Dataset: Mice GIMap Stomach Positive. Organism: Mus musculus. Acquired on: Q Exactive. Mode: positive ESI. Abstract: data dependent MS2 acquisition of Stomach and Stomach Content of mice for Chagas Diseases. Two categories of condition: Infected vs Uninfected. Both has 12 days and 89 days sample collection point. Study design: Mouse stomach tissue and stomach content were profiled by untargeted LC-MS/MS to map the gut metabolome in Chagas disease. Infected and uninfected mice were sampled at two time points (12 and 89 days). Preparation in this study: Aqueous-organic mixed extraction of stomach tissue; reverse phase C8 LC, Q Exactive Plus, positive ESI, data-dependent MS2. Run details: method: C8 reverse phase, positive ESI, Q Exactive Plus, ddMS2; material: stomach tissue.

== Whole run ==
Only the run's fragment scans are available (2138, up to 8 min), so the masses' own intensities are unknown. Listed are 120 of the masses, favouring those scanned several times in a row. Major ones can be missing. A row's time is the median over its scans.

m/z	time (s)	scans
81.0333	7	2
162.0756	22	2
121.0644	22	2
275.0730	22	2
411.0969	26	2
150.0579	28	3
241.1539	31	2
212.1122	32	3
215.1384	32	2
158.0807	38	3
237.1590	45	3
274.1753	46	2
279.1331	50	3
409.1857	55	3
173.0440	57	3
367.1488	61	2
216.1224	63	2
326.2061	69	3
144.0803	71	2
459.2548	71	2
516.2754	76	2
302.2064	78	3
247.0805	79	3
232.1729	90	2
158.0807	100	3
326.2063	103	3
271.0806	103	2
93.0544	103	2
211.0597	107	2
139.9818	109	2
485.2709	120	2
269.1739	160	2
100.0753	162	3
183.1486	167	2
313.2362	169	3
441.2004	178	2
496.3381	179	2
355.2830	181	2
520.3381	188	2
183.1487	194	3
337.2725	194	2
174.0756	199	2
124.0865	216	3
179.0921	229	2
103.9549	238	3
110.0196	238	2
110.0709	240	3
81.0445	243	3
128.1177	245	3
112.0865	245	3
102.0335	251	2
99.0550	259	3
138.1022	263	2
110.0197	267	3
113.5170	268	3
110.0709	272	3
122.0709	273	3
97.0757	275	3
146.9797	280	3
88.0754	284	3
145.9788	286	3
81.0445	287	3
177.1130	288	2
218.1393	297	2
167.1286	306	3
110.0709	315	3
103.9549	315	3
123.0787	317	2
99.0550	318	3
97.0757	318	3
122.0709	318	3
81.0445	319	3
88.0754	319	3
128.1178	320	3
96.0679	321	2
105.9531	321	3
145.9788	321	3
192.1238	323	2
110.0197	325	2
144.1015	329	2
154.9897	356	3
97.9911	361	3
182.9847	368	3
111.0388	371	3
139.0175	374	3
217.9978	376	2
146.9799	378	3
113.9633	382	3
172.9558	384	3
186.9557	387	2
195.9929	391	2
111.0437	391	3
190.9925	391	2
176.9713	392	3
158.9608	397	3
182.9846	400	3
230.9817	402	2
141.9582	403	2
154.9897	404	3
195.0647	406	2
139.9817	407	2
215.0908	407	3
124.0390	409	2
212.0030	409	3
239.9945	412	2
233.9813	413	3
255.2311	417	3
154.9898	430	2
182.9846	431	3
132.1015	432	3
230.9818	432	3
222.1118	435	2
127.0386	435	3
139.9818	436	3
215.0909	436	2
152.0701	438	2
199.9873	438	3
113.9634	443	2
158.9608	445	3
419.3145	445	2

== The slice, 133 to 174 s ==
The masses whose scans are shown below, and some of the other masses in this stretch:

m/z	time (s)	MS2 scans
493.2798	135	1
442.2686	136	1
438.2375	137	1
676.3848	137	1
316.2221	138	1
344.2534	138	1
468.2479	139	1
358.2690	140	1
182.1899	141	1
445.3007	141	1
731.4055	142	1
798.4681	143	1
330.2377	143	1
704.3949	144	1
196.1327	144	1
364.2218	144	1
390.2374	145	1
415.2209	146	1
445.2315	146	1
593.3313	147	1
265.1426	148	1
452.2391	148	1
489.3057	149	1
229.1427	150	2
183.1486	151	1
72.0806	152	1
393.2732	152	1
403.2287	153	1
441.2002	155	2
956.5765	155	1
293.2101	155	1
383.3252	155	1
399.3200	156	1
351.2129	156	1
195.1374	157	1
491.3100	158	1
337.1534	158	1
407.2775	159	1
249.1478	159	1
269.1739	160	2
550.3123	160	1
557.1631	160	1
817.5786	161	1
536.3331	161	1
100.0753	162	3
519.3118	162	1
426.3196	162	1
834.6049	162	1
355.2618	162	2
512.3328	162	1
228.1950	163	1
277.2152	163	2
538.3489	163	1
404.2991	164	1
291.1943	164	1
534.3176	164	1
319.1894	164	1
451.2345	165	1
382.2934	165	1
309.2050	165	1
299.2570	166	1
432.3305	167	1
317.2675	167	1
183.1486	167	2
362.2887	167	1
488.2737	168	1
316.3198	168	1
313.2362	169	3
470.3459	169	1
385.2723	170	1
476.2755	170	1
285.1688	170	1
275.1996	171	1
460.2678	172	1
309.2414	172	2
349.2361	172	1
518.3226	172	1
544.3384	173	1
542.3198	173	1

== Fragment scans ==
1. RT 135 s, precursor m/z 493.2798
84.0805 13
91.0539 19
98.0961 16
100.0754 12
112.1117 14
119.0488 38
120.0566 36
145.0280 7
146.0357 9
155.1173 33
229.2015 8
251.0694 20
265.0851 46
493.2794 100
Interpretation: Likely formula C28H36N4O4 ([M+H]+, ion C28H37N4O4+).
Possible structures for C28H36N4O4 [M+H]+ (probability):
24% O=C1C2c3cc(ccc3OC2c2ccc(O)cc2)C2CC(O)=NCCCN1CCCCNCCCN2
20% O=C1CC2NCCCNCCCCN(CCCN1)C(=O)C=Cc1ccc(O)c(c1)Oc1ccc2cc1
6% O=C1CC2NCCCNCCCCN(CCCN1)C(=O)C1c3c(cccc32)OC1c1ccc(O)cc1
3% O=C1CC2NCCCCNCCCN(CCCN1)C(=O)C1c3cc2ccc3OC1c1ccc(O)cc1
47% something else
Annotated peaks:
m/z 84.0805 C5H10N+
m/z 91.0539 C7H7+
m/z 98.0961 C6H12N+
m/z 100.0754 C5H10NO+
m/z 112.1117 C7H14N+
m/z 119.0488 C8H7O+
m/z 120.0566 C8H8O+•
m/z 145.0280 C9H5O2+
m/z 146.0357 C9H6O2+•
m/z 155.1173 C8H15N2O+
m/z 229.2015 C11H25N4O+
m/z 251.0694 C16H11O3+
m/z 265.0851 C17H13O3+
m/z 493.2794 C28H37N4O4+ precursor

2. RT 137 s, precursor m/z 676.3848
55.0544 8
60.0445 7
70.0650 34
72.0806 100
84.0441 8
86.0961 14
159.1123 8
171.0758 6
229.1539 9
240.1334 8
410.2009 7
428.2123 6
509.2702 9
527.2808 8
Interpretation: Best ion formula, uncertain: C29H54N7O11+.
Annotated peaks:
m/z 55.0544 C4H7+
m/z 60.0445 C2H6NO+
m/z 70.0650 C4H8N+
m/z 72.0806 C4H10N+
m/z 84.0441 C4H6NO+
m/z 86.0961 C5H12N+
m/z 159.1123 C7H15N2O2+
m/z 171.0758 C7H11N2O3+
m/z 229.1539 C11H21N2O3+
m/z 240.1334 C11H18N3O3+
m/z 509.2702 C22H41N2O11+
m/z 527.2808 C23H39N6O8+

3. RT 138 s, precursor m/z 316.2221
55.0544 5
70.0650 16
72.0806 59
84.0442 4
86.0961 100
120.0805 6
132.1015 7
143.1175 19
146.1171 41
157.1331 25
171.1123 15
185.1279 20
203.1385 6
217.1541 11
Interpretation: Likely formula C15H29N3O4 ([M+H]+, ion C15H30N3O4+).
Annotated peaks:
m/z 55.0544 C4H7+
m/z 70.0650 C4H8N+
m/z 72.0806 C4H10N+
m/z 84.0442 C4H6NO+
m/z 86.0961 C5H12N+
m/z 120.0805 C8H10N+
m/z 132.1015 C6H14NO2+
m/z 143.1175 C7H15N2O+
m/z 146.1171 C7H16NO2+
m/z 157.1331 C8H17N2O+
m/z 171.1123 C8H15N2O2+
m/z 185.1279 C9H17N2O2+
m/z 203.1385 C9H19N2O3+
m/z 217.1541 C10H21N2O3+ (loss of C5H9NO)

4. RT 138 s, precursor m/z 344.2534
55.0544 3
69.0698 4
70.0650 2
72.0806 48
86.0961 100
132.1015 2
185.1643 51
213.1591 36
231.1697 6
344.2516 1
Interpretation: Likely formula C17H33N3O4 ([M+H]+, ion C17H34N3O4+). Class: Polypeptides.
Possible structures for C17H33N3O4 [M+H]+ (probability):
6% Val-Ile-Ile, CCC(C)C(NC(=O)C(NC(=O)C(N)C(C)C)C(C)CC)C(=O)O
4% Val-Ile-Leu, CCC(C)C(NC(=O)C(N)C(C)C)C(=O)NC(CC(C)C)C(=O)O
3% Val-Leu-Ile, CCC(C)C(NC(=O)C(CC(C)C)NC(=O)C(N)C(C)C)C(=O)O
87% something else
Annotated peaks:
m/z 69.0698 C5H9+
m/z 72.0806 C4H10N+
m/z 86.0961 C5H12N+
m/z 185.1643 C10H21N2O+
m/z 213.1591 C11H21N2O2+
m/z 231.1697 C11H23N2O3+
m/z 344.2516 C17H34N3O4+ precursor

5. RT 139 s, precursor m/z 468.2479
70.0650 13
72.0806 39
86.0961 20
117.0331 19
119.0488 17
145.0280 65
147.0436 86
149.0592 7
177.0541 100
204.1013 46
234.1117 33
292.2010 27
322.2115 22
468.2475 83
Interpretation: Likely formula C26H33N3O5 ([M+H]+, ion C26H34N3O5+). Class: Cinnamic acids and derivatives.
Possible structures for C26H33N3O5 [M+H]+ (probability):
18% COc1cc(C=CC(=O)N(CCCCN)CCCNC(=O)C=Cc2ccc(O)cc2)ccc1O
10% COc1cc(C=CC(=O)NCCCN(CCCCN)C(=O)C=Cc2ccc(O)cc2)ccc1O
4% COc1cc(C=CC(=O)NCCCCNCCCNC(=O)C=Cc2ccc(O)cc2)ccc1O
4% COc1cc(C=CC(=O)NCCCNCCCCNC(=O)C=Cc2ccc(O)cc2)ccc1O
64% something else
Annotated peaks:
m/z 70.0650 C4H8N+
m/z 72.0806 C4H10N+
m/z 86.0961 C5H12N+
m/z 117.0331 C8H5O+
m/z 119.0488 C8H7O+
m/z 145.0280 C9H5O2+
m/z 147.0436 C9H7O2+
m/z 149.0592 C9H9O2+
m/z 177.0541 C10H9O3+
m/z 204.1013 C12H14NO2+
m/z 234.1117 C13H16NO3+
m/z 292.2010 C16H26N3O2+
m/z 322.2115 C17H28N3O3+
m/z 468.2475 C26H34N3O5+ precursor

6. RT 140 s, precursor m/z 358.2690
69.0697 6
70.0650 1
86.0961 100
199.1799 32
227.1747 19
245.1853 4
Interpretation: Likely formula C18H35N3O4 ([M+H]+, ion C18H36N3O4+).
Possible structures for C18H35N3O4 [M+H]+ (probability):
15% Leu-leu-leu, CC(C)CC(N)C(=O)NC(CC(C)C)C(=O)NC(CC(C)C)C(=O)O
4% Ile-Ile-Ile, CCC(C)C(N)C(=O)NC(C(=O)NC(C(=O)O)C(C)CC)C(C)CC
81% something else
Annotated peaks:
m/z 69.0697 C5H9+
m/z 86.0961 C5H12N+
m/z 199.1799 C11H23N2O+
m/z 227.1747 C12H23N2O2+
m/z 245.1853 C12H25N2O3+

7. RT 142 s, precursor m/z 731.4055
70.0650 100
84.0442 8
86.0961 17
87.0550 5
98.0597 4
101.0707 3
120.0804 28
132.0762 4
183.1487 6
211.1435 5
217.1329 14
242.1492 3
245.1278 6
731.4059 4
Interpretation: [M+H]+ of C35H54N8O9; a weak lead is CC(C)CC(N)C(=O)N1CCCC1C(=O)NC(Cc1ccccc1)C(=O)NC(CC(N)=O)C(=O)NC(CCC(N)=O)C(=O)NC(CC(C)C)C(=O)O or something close to it. Class: Polypeptides.
Possible structures for C35H54N8O9 [M+H]+ (probability):
27% CC(C)CC(N)C(=O)N1CCCC1C(=O)NC(Cc1ccccc1)C(=O)NC(CC(N)=O)C(=O)NC(CCC(N)=O)C(=O)NC(CC(C)C)C(=O)O
73% something else
Annotated peaks:
m/z 70.0650 C4H8N+
m/z 84.0442 C4H6NO+
m/z 86.0961 C5H12N+
m/z 87.0550 C3H7N2O+
m/z 98.0597 C5H8NO+
m/z 120.0804 C8H10N+
m/z 183.1487 C10H19N2O+
m/z 211.1435 C11H19N2O2+
m/z 217.1329 C13H17N2O+
m/z 245.1278 C14H17N2O2+
m/z 731.4059 C35H55N8O9+ precursor

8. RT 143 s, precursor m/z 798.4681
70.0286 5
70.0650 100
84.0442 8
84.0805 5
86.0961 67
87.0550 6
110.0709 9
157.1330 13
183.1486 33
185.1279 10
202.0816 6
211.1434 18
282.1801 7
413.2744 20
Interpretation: Best ion formula, uncertain: C36H64N9O11+.
Annotated peaks:
m/z 70.0286 C3H4NO+
m/z 70.0650 C4H8N+
m/z 84.0442 C4H6NO+
m/z 84.0805 C5H10N+
m/z 86.0961 C5H12N+
m/z 87.0550 C3H7N2O+
m/z 110.0709 C5H8N3+
m/z 157.1330 C8H17N2O+
m/z 183.1486 C10H19N2O+
m/z 185.1279 C9H17N2O2+
m/z 202.0816 C7H12N3O4+
m/z 211.1434 C11H19N2O2+
m/z 282.1801 C14H24N3O3+

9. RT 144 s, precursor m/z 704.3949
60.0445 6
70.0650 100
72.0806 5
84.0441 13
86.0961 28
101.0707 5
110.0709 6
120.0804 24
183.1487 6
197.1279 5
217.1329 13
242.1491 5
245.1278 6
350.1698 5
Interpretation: [M+H]+ of C34H53N7O9; a weak lead is CC(C)CC(N)C(=O)N1CCCC1C(=O)NC(Cc1ccccc1)C(=O)NC(CO)C(=O)NC(CCC(N)=O)C(=O)NC(CC(C)C)C(=O)O or something close to it. Class: Polypeptides.
Annotated peaks:
m/z 60.0445 C2H6NO+
m/z 70.0650 C4H8N+
m/z 72.0806 C4H10N+
m/z 84.0441 C4H6NO+
m/z 86.0961 C5H12N+
m/z 101.0707 C4H9N2O+
m/z 110.0709 C5H8N3+
m/z 120.0804 C8H10N+
m/z 183.1487 C10H19N2O+
m/z 197.1279 C10H17N2O2+
m/z 217.1329 C13H17N2O+
m/z 242.1491 C11H20N3O3+
m/z 245.1278 C14H17N2O2+
m/z 350.1698 C17H24N3O5+

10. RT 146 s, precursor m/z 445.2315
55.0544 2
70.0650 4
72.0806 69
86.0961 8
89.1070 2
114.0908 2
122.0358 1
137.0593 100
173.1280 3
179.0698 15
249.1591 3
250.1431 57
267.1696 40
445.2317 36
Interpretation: [M+H]+ of C24H32N2O6; best candidate, uncertain: JBIR-94, COc1cc(CCC(=O)NCCCCNC(=O)CCc2ccc(O)c(OC)c2)ccc1O. Class: Phenols.
Possible structures for C24H32N2O6 [M+H]+ (probability):
69% JBIR-94, COc1cc(CCC(=O)NCCCCNC(=O)CCc2ccc(O)c(OC)c2)ccc1O
31% something else
Annotated peaks:
m/z 72.0806 C4H10N+
m/z 86.0961 C5H12N+
m/z 137.0593 C8H9O2+
m/z 179.0698 C10H11O3+
m/z 250.1431 C14H20NO3+
m/z 267.1696 C14H23N2O3+
m/z 445.2317 C24H33N2O6+ precursor

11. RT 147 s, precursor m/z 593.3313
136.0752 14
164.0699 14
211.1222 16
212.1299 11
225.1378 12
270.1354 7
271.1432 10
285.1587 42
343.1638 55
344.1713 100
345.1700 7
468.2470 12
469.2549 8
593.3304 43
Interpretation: Likely formula C33H44N4O6 ([M+H]+, ion C33H45N4O6+). Class: Tetrapyrroles and derivatives.
Possible structures for C33H44N4O6 [M+H]+ (probability):
17% CCC1=C(C)C(CC2=NC(=Cc3[nH]c(CC4NC(=O)C(C)C4CC)c(C)c3CCC(=O)O)C(CCC(=O)O)=C2C)NC1=O (in silico)
83% something else
Annotated peaks:
m/z 136.0752 C8H10NO+
m/z 164.0699 C9H10NO2+
m/z 211.1222 C14H15N2+
m/z 212.1299 C14H16N2+•
m/z 225.1378 C15H17N2+
m/z 271.1432 C16H19N2O2+
m/z 285.1587 C17H21N2O2+
m/z 343.1638 C19H23N2O4+
m/z 344.1713 C19H24N2O4+•
m/z 468.2470 C26H34N3O5+
m/z 593.3304 C33H45N4O6+ precursor

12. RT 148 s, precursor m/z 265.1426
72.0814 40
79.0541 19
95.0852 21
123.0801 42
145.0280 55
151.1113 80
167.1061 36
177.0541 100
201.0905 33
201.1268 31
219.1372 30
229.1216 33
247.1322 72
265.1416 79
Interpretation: Likely formula C15H20O4 ([M+H]+, ion C15H21O4+).
Annotated peaks:
m/z 79.0541 C6H7+
m/z 95.0852 C7H11+
m/z 123.0801 C8H11O+
m/z 145.0280 C9H5O2+
m/z 151.1113 C10H15O+
m/z 167.1061 C10H15O2+ (loss of C5H6O2)
m/z 177.0541 C10H9O3+ (loss of C5H12O)
m/z 201.0905 C13H13O2+
m/z 201.1268 C14H17O+ (loss of CH2O2 + H2O)
m/z 219.1372 C14H19O2+ (loss of CH2O2)
m/z 229.1216 C15H17O2+ (loss of 2 H2O)
m/z 247.1322 C15H19O3+ (loss of H2O)
m/z 265.1416 C15H21O4+ precursor

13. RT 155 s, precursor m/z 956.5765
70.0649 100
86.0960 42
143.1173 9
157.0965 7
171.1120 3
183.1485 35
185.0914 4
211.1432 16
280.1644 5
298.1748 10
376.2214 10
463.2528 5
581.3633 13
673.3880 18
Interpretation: Best ion formula, uncertain: C48H78N9O11+.
Annotated peaks:
m/z 70.0649 C4H8N+
m/z 86.0960 C5H12N+
m/z 143.1173 C7H15N2O+
m/z 157.0965 C7H13N2O2+
m/z 183.1485 C10H19N2O+
m/z 185.0914 C8H13N2O3+
m/z 211.1432 C11H19N2O2+
m/z 280.1644 C14H22N3O3+
m/z 298.1748 C14H24N3O4+
m/z 376.2214 C20H30N3O4+

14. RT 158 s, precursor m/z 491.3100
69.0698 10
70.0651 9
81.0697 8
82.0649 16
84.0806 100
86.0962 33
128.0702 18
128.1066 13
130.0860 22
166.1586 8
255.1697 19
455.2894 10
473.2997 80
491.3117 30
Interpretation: Best ion formula, uncertain: C27H43N2O6+.
Annotated peaks:
m/z 69.0698 C5H9+
m/z 70.0651 C4H8N+
m/z 81.0697 C6H9+
m/z 82.0649 C5H8N+
m/z 84.0806 C5H10N+
m/z 86.0962 C5H12N+
m/z 128.0702 C6H10NO2+
m/z 128.1066 C7H14NO+
m/z 130.0860 C6H12NO2+
m/z 166.1586 C11H20N+
m/z 255.1697 C13H23N2O3+
m/z 455.2894 C27H39N2O4+ (loss of 2 H2O)
m/z 473.2997 C27H41N2O5+ (loss of H2O)
m/z 491.3117 C27H43N2O6+ precursor

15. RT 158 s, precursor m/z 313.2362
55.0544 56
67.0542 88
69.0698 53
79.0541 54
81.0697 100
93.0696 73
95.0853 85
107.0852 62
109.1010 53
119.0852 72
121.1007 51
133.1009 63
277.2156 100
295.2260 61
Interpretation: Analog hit: FA 18:2;O3 | [M+H-H2O]+ | delta +2.0157 | +H2. That gives C18H33O4+. Suggests two more hydrogens (a reduced form). The link is tentative.
Annotated peaks:
m/z 55.0544 C4H7+
m/z 67.0542 C5H7+
m/z 69.0698 C5H9+
m/z 79.0541 C6H7+
m/z 81.0697 C6H9+
m/z 93.0696 C7H9+
m/z 95.0853 C7H11+
m/z 107.0852 C8H11+
m/z 109.1010 C8H13+
m/z 119.0852 C9H11+
m/z 121.1007 C9H13+
m/z 133.1009 C10H13+
m/z 277.2156 C18H29O2+ (loss of 2 H2O)
m/z 295.2260 C18H31O3+ (loss of H2O)

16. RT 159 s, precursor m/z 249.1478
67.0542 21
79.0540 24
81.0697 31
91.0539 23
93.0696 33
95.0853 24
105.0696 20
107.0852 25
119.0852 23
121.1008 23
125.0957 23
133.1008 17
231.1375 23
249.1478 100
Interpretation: The ion is C15H21O3+.
Annotated peaks:
m/z 67.0542 C5H7+
m/z 79.0540 C6H7+
m/z 81.0697 C6H9+
m/z 91.0539 C7H7+
m/z 93.0696 C7H9+
m/z 95.0853 C7H11+
m/z 105.0696 C8H9+
m/z 107.0852 C8H11+
m/z 119.0852 C9H11+
m/z 121.1008 C9H13+
m/z 125.0957 C8H13O+
m/z 133.1008 C10H13+
m/z 231.1375 C15H19O2+ (loss of H2O)
m/z 249.1478 C15H21O3+ precursor

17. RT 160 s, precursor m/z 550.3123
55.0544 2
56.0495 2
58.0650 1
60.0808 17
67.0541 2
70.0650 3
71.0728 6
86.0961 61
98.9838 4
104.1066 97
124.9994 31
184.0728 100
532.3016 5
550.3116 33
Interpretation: The ion is C26H49NO9P+. Class: Glycerophospholipids.
Annotated peaks:
m/z 60.0808 C3H10N+
m/z 86.0961 C5H12N+
m/z 98.9838 H4O4P+
m/z 104.1066 C5H14NO+
m/z 124.9994 C2H6O4P+
m/z 184.0728 C5H15NO4P+
m/z 532.3016 C26H47NO8P+ (loss of H2O)
m/z 550.3116 C26H49NO9P+ precursor

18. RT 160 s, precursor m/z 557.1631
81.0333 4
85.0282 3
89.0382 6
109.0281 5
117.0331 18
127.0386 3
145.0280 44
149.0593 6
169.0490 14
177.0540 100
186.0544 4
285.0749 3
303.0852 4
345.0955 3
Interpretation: The ion is C28H29O12+. Class: Cinnamic acids and derivatives.
Annotated peaks:
m/z 89.0382 C7H5+
m/z 109.0281 C6H5O2+
m/z 117.0331 C8H5O+
m/z 145.0280 C9H5O2+
m/z 149.0593 C9H9O2+
m/z 169.0490 C8H9O4+
m/z 177.0540 C10H9O3+
m/z 303.0852 C16H15O6+

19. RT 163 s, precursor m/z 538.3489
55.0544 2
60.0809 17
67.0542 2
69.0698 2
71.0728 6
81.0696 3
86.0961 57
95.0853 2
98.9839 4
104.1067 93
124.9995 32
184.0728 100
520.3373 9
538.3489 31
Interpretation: Lipid LPC 18:1;O (C26H52NO8P, [M+H]+); chains and positions are not fixed.
Annotated peaks:
m/z 60.0809 C3H10N+
m/z 86.0961 C5H12N+
m/z 104.1067 C5H14NO+
m/z 124.9995 C2H6O4P+
m/z 184.0728 C5H15NO4P+
m/z 520.3373 C26H51NO7P+ (loss of H2O)
m/z 538.3489 C26H53NO8P+ precursor

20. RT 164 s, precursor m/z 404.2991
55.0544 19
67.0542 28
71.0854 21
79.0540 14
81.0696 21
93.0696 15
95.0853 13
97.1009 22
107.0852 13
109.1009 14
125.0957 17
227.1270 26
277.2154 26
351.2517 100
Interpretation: Likely formula C21H38O6 ([M+NH4]+, ion C21H42NO6+).
Annotated peaks:
m/z 55.0544 C4H7+
m/z 67.0542 C5H7+
m/z 71.0854 C5H11+
m/z 79.0540 C6H7+
m/z 81.0696 C6H9+
m/z 93.0696 C7H9+
m/z 95.0853 C7H11+
m/z 97.1009 C7H13+
m/z 107.0852 C8H11+
m/z 109.1009 C8H13+
m/z 125.0957 C8H13O+
m/z 277.2154 C18H29O2+
m/z 351.2517 C21H35O4+ (loss of 2 H2O + NH3)

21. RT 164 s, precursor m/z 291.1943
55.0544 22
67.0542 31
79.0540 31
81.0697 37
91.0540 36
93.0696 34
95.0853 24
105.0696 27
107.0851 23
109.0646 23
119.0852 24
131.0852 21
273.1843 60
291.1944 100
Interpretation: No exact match. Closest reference: FA 18:3;O2 ([M+H-H2O]+ 293.2111), shifted by -2.0157 (-H2). Ion formula C18H27O3+. Treat the relationship as a lead only.
Annotated peaks:
m/z 55.0544 C4H7+
m/z 67.0542 C5H7+
m/z 79.0540 C6H7+
m/z 81.0697 C6H9+
m/z 91.0540 C7H7+
m/z 93.0696 C7H9+
m/z 95.0853 C7H11+
m/z 105.0696 C8H9+
m/z 107.0851 C8H11+
m/z 109.0646 C7H9O+
m/z 119.0852 C9H11+
m/z 131.0852 C10H11+
m/z 273.1843 C18H25O2+ (loss of H2O)
m/z 291.1944 C18H27O3+ precursor

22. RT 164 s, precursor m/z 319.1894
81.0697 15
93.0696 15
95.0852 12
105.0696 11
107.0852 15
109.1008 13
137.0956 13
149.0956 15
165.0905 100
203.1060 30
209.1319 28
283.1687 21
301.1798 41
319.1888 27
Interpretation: Likely formula C19H26O4 ([M+H]+, ion C19H27O4+).
Possible structures for C19H26O4 [M+H]+ (probability):
12% Cc1c(C)c2c(c(C)c1O)C=CC(C)(CCCC(C)C(=O)O)O2 (in silico)
88% something else
Annotated peaks:
m/z 81.0697 C6H9+
m/z 93.0696 C7H9+
m/z 95.0852 C7H11+
m/z 105.0696 C8H9+
m/z 107.0852 C8H11+
m/z 109.1008 C8H13+
m/z 137.0956 C9H13O+
m/z 149.0956 C10H13O+
m/z 165.0905 C10H13O2+
m/z 203.1060 C13H15O2+
m/z 209.1319 C16H17+
m/z 283.1687 C19H23O2+ (loss of 2 H2O)
m/z 301.1798 C19H25O3+ (loss of H2O)
m/z 319.1888 C19H27O4+ precursor

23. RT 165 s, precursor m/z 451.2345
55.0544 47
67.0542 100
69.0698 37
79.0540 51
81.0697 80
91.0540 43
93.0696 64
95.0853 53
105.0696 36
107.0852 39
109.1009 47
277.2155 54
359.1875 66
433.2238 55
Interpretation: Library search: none. Formula candidates: C23H36N2O5P+, score 0.71; C24H36ClN2O4+, score 0.23. If right, neutral C23H35N2O5P, [M+H]+. If C23H36N2O5P+: fragment formulas: 433.2238 C23H34N2O4P+, 277.2155 C18H29O2+, 109.1009 C8H13+, 107.0852 C8H11+, 105.0696 C8H9+, 95.0853 C7H11+, 93.0696 C7H9+, 91.0540 C7H7+, 81.0697 C6H9+, 79.0540 C6H7+, 69.0698 C5H9+, 67.0542 C5H7+, 55.0544 C4H7+. Precursor loses H2O to 433.2238.

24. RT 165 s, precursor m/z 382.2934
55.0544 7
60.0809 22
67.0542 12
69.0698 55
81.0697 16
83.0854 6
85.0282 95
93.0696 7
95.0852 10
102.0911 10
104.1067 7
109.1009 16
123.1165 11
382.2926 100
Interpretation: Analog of CAR 18:2; mass difference -42.0470, -C3H6. So [M+H]+ of C22H39NO4. The link is tentative.
Annotated peaks:
m/z 55.0544 C4H7+
m/z 60.0809 C3H10N+
m/z 67.0542 C5H7+
m/z 69.0698 C5H9+
m/z 81.0697 C6H9+
m/z 83.0854 C6H11+
m/z 85.0282 C4H5O2+
m/z 95.0852 C7H11+
m/z 109.1009 C8H13+
m/z 123.1165 C9H15+
m/z 382.2926 C22H40NO4+ precursor

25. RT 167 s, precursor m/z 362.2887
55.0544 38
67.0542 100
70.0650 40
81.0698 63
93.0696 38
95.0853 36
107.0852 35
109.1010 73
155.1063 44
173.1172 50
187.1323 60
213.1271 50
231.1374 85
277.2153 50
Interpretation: The ion is C19H40NO5+. Class: Fatty Acyls.
Annotated peaks:
m/z 55.0544 C4H7+
m/z 67.0542 C5H7+
m/z 81.0698 C6H9+
m/z 93.0696 C7H9+
m/z 95.0853 C7H11+
m/z 107.0852 C8H11+
m/z 109.1010 C8H13+
m/z 155.1063 C9H15O2+
m/z 173.1172 C9H17O3+
m/z 187.1323 C10H19O3+
m/z 277.2153 C18H29O2+

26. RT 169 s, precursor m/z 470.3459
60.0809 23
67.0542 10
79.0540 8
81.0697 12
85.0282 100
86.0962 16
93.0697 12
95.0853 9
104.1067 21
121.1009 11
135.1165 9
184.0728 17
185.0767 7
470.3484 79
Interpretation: Fragments are those of a acylcarnitine. Mass fits CAR 19:2;O2, C26H47NO6, as [M+H]+.
Annotated peaks:
m/z 60.0809 C3H10N+
m/z 67.0542 C5H7+
m/z 79.0540 C6H7+
m/z 81.0697 C6H9+
m/z 85.0282 C4H5O2+
m/z 86.0962 C5H12N+
m/z 93.0697 C7H9+
m/z 95.0853 C7H11+
m/z 104.1067 C5H14NO+
m/z 121.1009 C9H13+
m/z 135.1165 C10H15+
m/z 470.3484 C26H48NO6+ precursor

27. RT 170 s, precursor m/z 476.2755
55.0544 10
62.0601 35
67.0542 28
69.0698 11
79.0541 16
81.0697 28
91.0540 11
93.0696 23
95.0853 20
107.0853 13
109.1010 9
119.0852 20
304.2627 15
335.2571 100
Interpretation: LPE 18:3, C23H42NO7P, [M+H]+; lysophosphatidylethanolamine by its class-specific fragments. Double-bond position and branching are not determined.
Annotated peaks:
m/z 55.0544 C4H7+
m/z 62.0601 C2H8NO+
m/z 67.0542 C5H7+
m/z 69.0698 C5H9+
m/z 79.0541 C6H7+
m/z 81.0697 C6H9+
m/z 91.0540 C7H7+
m/z 93.0696 C7H9+
m/z 95.0853 C7H11+
m/z 107.0853 C8H11+
m/z 109.1010 C8H13+
m/z 119.0852 C9H11+
m/z 304.2627 C20H34NO+
m/z 335.2571 C21H35O3+

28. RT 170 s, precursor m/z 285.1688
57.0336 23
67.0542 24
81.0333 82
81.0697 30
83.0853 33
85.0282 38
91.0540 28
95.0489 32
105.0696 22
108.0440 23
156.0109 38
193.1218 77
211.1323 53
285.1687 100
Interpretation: The ion is C15H25O5+. Class: Fatty Acyls.
Annotated peaks:
m/z 57.0336 C3H5O+
m/z 67.0542 C5H7+
m/z 81.0333 C5H5O+
m/z 81.0697 C6H9+
m/z 83.0853 C6H11+
m/z 85.0282 C4H5O2+
m/z 91.0540 C7H7+
m/z 95.0489 C6H7O+
m/z 105.0696 C8H9+
m/z 193.1218 C12H17O2+ (loss of C3H8O3)
m/z 211.1323 C12H19O3+ (loss of C3H6O2)
m/z 285.1687 C15H25O5+ precursor

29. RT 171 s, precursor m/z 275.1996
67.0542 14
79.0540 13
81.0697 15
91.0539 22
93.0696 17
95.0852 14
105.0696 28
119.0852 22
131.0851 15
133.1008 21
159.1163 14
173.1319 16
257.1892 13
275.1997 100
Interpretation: The ion is C18H27O2+. Class: Fatty Acyls.
Annotated peaks:
m/z 67.0542 C5H7+
m/z 79.0540 C6H7+
m/z 81.0697 C6H9+
m/z 91.0539 C7H7+
m/z 93.0696 C7H9+
m/z 95.0852 C7H11+
m/z 105.0696 C8H9+
m/z 119.0852 C9H11+
m/z 131.0851 C10H11+
m/z 133.1008 C10H13+
m/z 159.1163 C12H15+
m/z 173.1319 C13H17+
m/z 257.1892 C18H25O+ (loss of H2O)
m/z 275.1997 C18H27O2+ precursor

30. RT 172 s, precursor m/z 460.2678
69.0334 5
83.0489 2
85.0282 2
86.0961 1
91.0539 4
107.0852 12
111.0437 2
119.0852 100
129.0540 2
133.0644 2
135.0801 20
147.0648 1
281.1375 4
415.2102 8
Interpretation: Level 4: C26H38NO6+.
Annotated peaks:
m/z 69.0334 C4H5O+
m/z 107.0852 C8H11+
m/z 119.0852 C9H11+
m/z 135.0801 C9H11O+
m/z 415.2102 C24H31O6+ (loss of C2H7N)

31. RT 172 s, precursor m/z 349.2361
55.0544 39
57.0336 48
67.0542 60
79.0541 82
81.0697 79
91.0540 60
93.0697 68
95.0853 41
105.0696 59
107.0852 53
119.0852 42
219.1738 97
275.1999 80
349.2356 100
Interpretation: The ion is C21H33O4+.
Annotated peaks:
m/z 55.0544 C4H7+
m/z 57.0336 C3H5O+
m/z 67.0542 C5H7+
m/z 79.0541 C6H7+
m/z 81.0697 C6H9+
m/z 91.0540 C7H7+
m/z 93.0697 C7H9+
m/z 95.0853 C7H11+
m/z 105.0696 C8H9+
m/z 107.0852 C8H11+
m/z 119.0852 C9H11+
m/z 219.1738 C15H23O+
m/z 275.1999 C18H27O2+ (loss of C3H6O2)
m/z 349.2356 C21H33O4+ precursor

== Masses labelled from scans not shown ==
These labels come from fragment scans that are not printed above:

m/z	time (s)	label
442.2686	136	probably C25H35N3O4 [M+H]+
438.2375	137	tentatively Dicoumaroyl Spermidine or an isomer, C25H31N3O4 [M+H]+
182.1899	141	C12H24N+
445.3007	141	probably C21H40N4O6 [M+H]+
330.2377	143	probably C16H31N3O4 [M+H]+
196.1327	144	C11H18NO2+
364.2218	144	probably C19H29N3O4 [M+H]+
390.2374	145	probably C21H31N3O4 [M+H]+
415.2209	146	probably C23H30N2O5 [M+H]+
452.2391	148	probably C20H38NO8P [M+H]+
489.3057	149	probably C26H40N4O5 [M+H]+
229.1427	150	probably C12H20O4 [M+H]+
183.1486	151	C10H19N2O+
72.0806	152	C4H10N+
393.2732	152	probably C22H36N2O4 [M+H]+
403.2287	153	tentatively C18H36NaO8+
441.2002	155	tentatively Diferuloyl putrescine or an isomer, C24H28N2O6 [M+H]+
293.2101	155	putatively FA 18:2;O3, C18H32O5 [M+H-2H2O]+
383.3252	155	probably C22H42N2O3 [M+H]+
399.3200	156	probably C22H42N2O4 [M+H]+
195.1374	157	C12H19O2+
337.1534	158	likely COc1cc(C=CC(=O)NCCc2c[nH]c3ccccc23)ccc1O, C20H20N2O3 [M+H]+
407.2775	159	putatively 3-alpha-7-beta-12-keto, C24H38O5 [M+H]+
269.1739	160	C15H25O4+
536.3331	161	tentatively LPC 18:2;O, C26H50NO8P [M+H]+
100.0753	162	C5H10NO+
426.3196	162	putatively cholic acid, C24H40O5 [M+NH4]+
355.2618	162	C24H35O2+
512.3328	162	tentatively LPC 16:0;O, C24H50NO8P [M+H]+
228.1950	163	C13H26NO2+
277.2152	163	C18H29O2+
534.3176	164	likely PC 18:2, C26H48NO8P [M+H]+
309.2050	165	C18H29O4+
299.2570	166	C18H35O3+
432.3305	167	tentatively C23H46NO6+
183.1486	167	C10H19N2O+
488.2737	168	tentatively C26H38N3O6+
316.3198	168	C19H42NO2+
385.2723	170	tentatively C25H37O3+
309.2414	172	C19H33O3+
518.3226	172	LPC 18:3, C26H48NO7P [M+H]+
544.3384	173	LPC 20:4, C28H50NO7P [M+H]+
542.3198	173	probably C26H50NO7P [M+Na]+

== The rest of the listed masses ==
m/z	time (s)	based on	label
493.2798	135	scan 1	probably C28H36N4O4 [M+H]+
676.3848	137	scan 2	tentatively C29H54N7O11+
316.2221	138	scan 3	probably C15H29N3O4 [M+H]+
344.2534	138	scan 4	probably C17H33N3O4 [M+H]+
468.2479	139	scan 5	probably C26H33N3O5 [M+H]+
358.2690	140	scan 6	probably C18H35N3O4 [M+H]+
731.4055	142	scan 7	tentatively CC(C)CC(N)C(=O)N1CCCC1C(=O)NC(Cc1ccccc1)C(=O)NC(CC(N)=O)C(=O)NC(CCC(N)=O)C(=O)NC(CC(C)C)C(=O)O or an isomer, C35H54N8O9 [M+H]+
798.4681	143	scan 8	tentatively C36H64N9O11+
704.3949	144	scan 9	tentatively CC(C)CC(N)C(=O)N1CCCC1C(=O)NC(Cc1ccccc1)C(=O)NC(CO)C(=O)NC(CCC(N)=O)C(=O)NC(CC(C)C)C(=O)O or an isomer, C34H53N7O9 [M+H]+
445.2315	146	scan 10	tentatively JBIR-94, C24H32N2O6 [M+H]+
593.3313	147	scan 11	probably C33H44N4O6 [M+H]+
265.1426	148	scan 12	probably C15H20O4 [M+H]+
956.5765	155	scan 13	tentatively C48H78N9O11+
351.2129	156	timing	probably [M+Na]+ of the molecule that gives 293.2101 (putatively FA 18:2;O3)
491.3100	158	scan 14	tentatively C27H43N2O6+
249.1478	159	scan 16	C15H21O3+
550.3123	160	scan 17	C26H49NO9P+
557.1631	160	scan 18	C28H29O12+
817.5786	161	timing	probably [2M+H]+ of the molecule that gives 426.3196 (putatively cholic acid)
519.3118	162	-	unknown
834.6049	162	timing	probably [2M+NH4]+ of the molecule that gives 426.3196 (putatively cholic acid)
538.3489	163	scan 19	LPC 18:1;O, C26H52NO8P [M+H]+
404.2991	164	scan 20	probably C21H38O6 [M+NH4]+
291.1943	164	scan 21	C18H27O3+
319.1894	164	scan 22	probably C19H26O4 [M+H]+
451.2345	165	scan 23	unknown
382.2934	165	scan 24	probably C22H39NO4 [M+H]+
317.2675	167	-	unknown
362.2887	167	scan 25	C19H40NO5+
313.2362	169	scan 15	C18H33O4+
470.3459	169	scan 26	CAR 19:2;O2, C26H47NO6 [M+H]+
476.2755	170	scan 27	LPE 18:3, C23H42NO7P [M+H]+
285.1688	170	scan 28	C15H25O5+
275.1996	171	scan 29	C18H27O2+
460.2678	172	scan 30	C26H38NO6+
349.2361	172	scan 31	C21H33O4+

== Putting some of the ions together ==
- At 155 s, 2 masses probably come from one molecule, putatively FA 18:2;O3 (C18H32O5): 293.2101 [M+H-2H2O]+ and 351.2129 [M+Na]+.
- At 162 s, 3 masses probably come from one molecule, putatively cholic acid (C24H40O5): 426.3196 [M+NH4]+, 817.5786 [2M+H]+ and 834.6049 [2M+NH4]+.